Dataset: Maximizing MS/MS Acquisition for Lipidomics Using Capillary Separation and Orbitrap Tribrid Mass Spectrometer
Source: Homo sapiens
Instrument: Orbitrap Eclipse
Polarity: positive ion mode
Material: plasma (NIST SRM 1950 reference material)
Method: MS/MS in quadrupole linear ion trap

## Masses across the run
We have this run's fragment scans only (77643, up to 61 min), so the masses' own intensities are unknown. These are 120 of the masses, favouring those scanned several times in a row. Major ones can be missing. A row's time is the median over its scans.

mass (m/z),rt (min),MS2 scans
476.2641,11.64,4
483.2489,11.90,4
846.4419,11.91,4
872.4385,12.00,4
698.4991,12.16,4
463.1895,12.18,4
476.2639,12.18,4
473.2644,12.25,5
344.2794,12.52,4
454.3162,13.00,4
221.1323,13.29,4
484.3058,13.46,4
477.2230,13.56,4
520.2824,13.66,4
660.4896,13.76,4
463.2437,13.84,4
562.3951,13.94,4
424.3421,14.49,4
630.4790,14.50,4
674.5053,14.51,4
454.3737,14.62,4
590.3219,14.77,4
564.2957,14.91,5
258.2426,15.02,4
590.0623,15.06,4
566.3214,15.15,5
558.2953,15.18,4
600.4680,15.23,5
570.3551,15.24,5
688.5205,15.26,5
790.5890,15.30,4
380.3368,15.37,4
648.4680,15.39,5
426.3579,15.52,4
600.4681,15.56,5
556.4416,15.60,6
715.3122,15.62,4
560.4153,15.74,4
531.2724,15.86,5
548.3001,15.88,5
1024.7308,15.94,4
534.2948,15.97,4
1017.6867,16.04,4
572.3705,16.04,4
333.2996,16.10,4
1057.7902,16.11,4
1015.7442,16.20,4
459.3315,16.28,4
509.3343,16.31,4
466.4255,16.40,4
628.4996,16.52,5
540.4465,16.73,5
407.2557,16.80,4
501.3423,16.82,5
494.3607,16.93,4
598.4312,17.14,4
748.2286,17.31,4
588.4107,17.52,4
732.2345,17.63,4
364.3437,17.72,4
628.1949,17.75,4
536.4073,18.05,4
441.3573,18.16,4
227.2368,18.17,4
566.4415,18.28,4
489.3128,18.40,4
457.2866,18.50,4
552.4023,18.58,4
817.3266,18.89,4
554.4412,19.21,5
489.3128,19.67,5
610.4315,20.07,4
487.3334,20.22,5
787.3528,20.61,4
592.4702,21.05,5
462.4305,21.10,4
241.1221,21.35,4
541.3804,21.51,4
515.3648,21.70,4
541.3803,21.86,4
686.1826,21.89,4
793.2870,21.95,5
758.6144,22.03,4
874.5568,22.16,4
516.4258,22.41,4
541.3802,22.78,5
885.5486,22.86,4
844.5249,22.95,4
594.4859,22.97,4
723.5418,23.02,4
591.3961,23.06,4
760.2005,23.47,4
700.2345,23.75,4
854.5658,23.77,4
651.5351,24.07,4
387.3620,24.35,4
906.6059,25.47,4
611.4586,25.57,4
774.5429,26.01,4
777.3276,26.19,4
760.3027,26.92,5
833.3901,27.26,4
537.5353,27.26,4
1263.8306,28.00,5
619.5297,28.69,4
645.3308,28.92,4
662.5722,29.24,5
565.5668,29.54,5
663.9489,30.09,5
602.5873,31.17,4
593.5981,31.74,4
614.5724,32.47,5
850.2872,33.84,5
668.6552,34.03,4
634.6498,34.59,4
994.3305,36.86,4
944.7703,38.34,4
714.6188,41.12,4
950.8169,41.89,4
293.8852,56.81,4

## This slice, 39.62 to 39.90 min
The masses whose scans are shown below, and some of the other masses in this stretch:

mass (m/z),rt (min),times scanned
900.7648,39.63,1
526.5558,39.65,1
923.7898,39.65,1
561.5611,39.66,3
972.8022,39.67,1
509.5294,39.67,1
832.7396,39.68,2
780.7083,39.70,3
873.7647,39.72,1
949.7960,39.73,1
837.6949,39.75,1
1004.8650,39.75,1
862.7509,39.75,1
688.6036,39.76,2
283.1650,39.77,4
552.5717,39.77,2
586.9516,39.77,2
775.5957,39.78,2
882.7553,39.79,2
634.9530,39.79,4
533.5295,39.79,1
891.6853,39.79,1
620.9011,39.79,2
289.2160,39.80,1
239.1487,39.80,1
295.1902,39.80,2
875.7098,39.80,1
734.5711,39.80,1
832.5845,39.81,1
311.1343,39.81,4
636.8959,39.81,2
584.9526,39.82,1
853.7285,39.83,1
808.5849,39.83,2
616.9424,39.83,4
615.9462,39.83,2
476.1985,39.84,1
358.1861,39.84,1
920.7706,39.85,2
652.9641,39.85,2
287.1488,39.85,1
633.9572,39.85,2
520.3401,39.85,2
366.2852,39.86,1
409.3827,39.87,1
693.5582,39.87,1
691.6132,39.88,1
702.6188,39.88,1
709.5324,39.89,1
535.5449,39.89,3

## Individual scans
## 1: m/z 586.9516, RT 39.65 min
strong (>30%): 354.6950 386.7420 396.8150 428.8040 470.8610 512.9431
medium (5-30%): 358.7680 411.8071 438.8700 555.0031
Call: Reads as inorganic or metal-containing ion. (p = 0.65)

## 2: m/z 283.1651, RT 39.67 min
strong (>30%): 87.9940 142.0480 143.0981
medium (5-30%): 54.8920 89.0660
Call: Best ion formula, uncertain: C14H23N2O4+. A better scan would help confirm this. Some main peaks are unassigned, so the spectrum may be mixed.

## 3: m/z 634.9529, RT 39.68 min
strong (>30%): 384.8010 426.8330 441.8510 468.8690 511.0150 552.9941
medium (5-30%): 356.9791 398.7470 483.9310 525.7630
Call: Reads as inorganic or metal-containing ion. (p = 0.65)

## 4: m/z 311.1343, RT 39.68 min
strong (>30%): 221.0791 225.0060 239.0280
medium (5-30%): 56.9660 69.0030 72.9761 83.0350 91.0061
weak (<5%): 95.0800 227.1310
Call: Reads as siloxane background ion. A better scan would help confirm this. (p = 0.93)

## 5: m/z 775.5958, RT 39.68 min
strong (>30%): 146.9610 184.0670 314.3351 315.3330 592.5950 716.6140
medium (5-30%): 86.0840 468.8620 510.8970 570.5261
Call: Best ion formula, uncertain: C42H84N2O8P+. Some main peaks are unassigned, so the spectrum may be mixed.

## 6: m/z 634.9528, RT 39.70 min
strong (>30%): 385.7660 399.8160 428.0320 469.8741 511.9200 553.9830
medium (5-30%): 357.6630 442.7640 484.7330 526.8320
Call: Reads as inorganic or metal-containing ion. (p = 0.65)

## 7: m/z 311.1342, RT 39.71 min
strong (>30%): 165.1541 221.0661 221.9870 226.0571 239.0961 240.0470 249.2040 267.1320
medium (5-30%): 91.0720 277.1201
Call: Reads as siloxane background ion. A better scan would help confirm this. (p = 0.93)

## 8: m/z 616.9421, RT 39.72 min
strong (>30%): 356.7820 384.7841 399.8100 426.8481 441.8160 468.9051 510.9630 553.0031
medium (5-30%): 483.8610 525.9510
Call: Reads as inorganic or metal-containing ion. (p = 0.65)

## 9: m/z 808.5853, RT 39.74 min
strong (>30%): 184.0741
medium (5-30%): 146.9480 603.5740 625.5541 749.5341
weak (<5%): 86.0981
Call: Level 3: PC 38:5 | C46H82NO8P | [M+H]+.
Peak assignments: 146.9480: C3O5P+ | 625.5541: C42H73O3+

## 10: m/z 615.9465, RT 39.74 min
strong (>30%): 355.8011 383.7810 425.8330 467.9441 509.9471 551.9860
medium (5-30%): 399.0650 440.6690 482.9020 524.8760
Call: Reads as inorganic or metal-containing ion. (p = 0.65)

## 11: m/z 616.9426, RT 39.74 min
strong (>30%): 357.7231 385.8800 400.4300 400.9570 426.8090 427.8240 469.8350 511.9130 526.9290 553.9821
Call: Reads as inorganic or metal-containing ion. (p = 0.65)

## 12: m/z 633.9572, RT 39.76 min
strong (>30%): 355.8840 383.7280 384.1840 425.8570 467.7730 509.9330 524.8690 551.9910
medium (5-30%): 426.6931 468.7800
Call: Reads as inorganic or metal-containing ion. (p = 0.65)

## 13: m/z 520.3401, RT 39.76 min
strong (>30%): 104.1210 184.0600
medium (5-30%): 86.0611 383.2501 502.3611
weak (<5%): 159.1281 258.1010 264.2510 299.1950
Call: Best ion formula, uncertain: C26H51NO7P+. A better scan would help confirm this.

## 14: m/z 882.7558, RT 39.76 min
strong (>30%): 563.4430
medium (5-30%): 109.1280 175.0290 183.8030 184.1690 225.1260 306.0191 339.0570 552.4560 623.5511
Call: Best ion formula, uncertain: C56H100NO6+. Some main peaks are unassigned, so the spectrum may be mixed.

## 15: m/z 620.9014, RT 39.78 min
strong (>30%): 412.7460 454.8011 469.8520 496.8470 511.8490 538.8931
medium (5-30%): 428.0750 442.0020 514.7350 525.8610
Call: Reads as inorganic or metal-containing ion. (p = 0.65)

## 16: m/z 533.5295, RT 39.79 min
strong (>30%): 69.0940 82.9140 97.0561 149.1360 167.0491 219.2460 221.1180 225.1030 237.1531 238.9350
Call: Best ion formula, uncertain: C36H69O2+. Some main peaks are unassigned, so the spectrum may be mixed.

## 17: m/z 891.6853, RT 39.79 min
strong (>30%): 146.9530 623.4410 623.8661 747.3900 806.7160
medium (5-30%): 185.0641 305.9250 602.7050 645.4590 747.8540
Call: Best ion formula, uncertain: C55H96KO6+. Another ion of the same compound would help confirm this.

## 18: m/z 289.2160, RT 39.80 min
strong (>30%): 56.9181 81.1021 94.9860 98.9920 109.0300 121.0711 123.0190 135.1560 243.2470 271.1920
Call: Best ion formula, uncertain: C19H29O2+. Some main peaks are unassigned, so the spectrum may be mixed.

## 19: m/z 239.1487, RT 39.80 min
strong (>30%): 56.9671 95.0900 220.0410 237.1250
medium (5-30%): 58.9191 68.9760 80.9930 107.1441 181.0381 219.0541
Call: Formula: undetermined. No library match.

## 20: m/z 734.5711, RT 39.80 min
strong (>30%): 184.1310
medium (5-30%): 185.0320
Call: Best ion formula, uncertain: C40H81NO8P+. A better scan would help confirm this. Some main peaks are unassigned, so the spectrum may be mixed.

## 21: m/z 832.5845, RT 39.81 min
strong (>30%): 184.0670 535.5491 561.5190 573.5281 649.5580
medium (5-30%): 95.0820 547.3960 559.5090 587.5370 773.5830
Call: Best ion formula, uncertain: C48H83NO8P+.

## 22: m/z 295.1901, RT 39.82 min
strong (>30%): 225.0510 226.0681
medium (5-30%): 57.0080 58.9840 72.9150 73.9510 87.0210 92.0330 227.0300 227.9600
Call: Best ion formula, uncertain: C17H27O4+. A better scan would help confirm this. Some main peaks are unassigned, so the spectrum may be mixed.

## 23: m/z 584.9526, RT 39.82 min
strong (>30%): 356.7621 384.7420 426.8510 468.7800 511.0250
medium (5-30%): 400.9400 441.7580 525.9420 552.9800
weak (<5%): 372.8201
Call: Reads as inorganic or metal-containing ion. (p = 0.65)

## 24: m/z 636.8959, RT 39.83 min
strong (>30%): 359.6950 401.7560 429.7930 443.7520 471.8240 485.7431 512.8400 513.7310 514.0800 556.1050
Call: Reads as inorganic or metal-containing ion. (p = 0.65)

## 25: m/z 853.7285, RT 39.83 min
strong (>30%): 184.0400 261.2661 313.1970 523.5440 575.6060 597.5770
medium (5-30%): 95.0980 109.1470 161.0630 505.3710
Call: Best ion formula, uncertain: C55H97O6+.

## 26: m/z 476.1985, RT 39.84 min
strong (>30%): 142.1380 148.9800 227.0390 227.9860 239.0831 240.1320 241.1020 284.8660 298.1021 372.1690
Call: Formula: undetermined. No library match.

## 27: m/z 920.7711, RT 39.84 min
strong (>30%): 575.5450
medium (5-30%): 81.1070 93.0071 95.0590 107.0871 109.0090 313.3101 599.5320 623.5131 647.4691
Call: Best ion formula, uncertain: C59H102NO6+.

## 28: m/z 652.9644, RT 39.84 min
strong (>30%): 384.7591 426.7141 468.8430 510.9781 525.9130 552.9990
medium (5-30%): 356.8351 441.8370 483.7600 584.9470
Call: Reads as inorganic or metal-containing ion. (p = 0.65)

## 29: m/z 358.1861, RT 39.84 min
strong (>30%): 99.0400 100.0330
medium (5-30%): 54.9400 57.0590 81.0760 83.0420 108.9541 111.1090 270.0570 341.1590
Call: Best ion formula, uncertain: C17H28NO7+. Some main peaks are unassigned, so the spectrum may be mixed.

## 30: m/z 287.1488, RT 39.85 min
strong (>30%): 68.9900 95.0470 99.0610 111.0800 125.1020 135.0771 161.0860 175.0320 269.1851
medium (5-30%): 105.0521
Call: Formula: undetermined. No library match.

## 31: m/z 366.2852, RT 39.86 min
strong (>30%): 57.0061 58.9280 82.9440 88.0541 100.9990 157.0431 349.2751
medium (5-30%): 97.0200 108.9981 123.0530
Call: Formula: undetermined. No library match.

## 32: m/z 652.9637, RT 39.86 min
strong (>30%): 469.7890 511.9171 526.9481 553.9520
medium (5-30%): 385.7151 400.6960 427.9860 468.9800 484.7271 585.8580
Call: Reads as inorganic or metal-containing ion. (p = 0.65)

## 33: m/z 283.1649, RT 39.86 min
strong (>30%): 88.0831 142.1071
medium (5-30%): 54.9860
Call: Best ion formula, uncertain: C14H23N2O4+. A better scan would help confirm this. Some main peaks are unassigned, so the spectrum may be mixed.

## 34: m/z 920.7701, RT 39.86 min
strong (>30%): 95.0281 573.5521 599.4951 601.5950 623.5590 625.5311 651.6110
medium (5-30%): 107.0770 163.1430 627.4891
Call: Composition C59H102NO6+; not identified further.

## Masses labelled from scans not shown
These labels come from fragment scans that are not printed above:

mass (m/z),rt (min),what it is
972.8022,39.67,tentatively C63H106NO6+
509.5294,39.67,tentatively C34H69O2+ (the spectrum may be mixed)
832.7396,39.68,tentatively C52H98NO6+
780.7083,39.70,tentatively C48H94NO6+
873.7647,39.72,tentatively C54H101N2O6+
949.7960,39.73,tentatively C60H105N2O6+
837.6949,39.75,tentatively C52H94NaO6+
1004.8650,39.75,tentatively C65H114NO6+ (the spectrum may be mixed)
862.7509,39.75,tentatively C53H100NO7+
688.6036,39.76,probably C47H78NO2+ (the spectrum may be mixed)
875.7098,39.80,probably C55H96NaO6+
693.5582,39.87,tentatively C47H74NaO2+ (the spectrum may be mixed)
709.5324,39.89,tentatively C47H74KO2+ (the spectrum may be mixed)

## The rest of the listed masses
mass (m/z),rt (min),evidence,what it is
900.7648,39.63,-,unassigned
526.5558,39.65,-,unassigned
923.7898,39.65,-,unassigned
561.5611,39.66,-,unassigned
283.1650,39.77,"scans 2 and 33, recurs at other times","tentatively C14H23N2O4+ (the spectrum may be mixed) (perhaps background, or a peak's tail)"
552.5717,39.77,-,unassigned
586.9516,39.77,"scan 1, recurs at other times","probably an inorganic or metal-containing ion (perhaps background, or a peak's tail)"
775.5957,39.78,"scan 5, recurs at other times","tentatively C42H84N2O8P+ (the spectrum may be mixed) (perhaps background, or a peak's tail)"
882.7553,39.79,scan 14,tentatively C56H100NO6+ (the spectrum may be mixed)
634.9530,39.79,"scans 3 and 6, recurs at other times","probably an inorganic or metal-containing ion (perhaps background, or a peak's tail)"
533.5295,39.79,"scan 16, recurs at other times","tentatively C36H69O2+ (the spectrum may be mixed) (perhaps background, or a peak's tail)"
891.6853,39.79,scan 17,tentatively C55H96KO6+
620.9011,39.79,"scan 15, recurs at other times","probably an inorganic or metal-containing ion (perhaps background, or a peak's tail)"
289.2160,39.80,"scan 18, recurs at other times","tentatively C19H29O2+ (the spectrum may be mixed) (perhaps background, or a peak's tail)"
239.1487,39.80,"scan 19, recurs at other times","unassigned (perhaps background, or a peak's tail)"
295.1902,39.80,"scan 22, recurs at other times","tentatively C17H27O4+ (the spectrum may be mixed) (perhaps background, or a peak's tail)"
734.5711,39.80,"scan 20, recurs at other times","tentatively C40H81NO8P+ (the spectrum may be mixed) (perhaps background, or a peak's tail)"
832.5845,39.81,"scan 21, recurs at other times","tentatively C48H83NO8P+ (perhaps background, or a peak's tail)"
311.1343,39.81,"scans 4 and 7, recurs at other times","probably a siloxane background ion (perhaps background, or a peak's tail)"
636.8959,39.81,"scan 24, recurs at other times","probably an inorganic or metal-containing ion (perhaps background, or a peak's tail)"
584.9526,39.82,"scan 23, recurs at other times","probably an inorganic or metal-containing ion (perhaps background, or a peak's tail)"
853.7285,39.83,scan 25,tentatively C55H97O6+
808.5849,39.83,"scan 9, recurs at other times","PC 38:5, C46H82NO8P [M+H]+ (perhaps background, or a peak's tail)"
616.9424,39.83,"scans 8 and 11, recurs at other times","probably an inorganic or metal-containing ion (perhaps background, or a peak's tail)"
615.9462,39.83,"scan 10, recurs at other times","probably an inorganic or metal-containing ion (perhaps background, or a peak's tail)"
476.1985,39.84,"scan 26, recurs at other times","unassigned (perhaps background, or a peak's tail)"
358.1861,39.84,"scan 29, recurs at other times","tentatively C17H28NO7+ (the spectrum may be mixed) (perhaps background, or a peak's tail)"
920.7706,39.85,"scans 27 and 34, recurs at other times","tentatively C59H102NO6+ (perhaps background, or a peak's tail)"
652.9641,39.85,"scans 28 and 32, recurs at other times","probably an inorganic or metal-containing ion (perhaps background, or a peak's tail)"
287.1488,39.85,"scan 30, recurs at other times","unassigned (perhaps background, or a peak's tail)"
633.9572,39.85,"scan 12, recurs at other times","probably an inorganic or metal-containing ion (perhaps background, or a peak's tail)"
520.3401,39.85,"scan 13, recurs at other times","tentatively C26H51NO7P+ (perhaps background, or a peak's tail)"
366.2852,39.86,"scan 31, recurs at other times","unassigned (perhaps background, or a peak's tail)"
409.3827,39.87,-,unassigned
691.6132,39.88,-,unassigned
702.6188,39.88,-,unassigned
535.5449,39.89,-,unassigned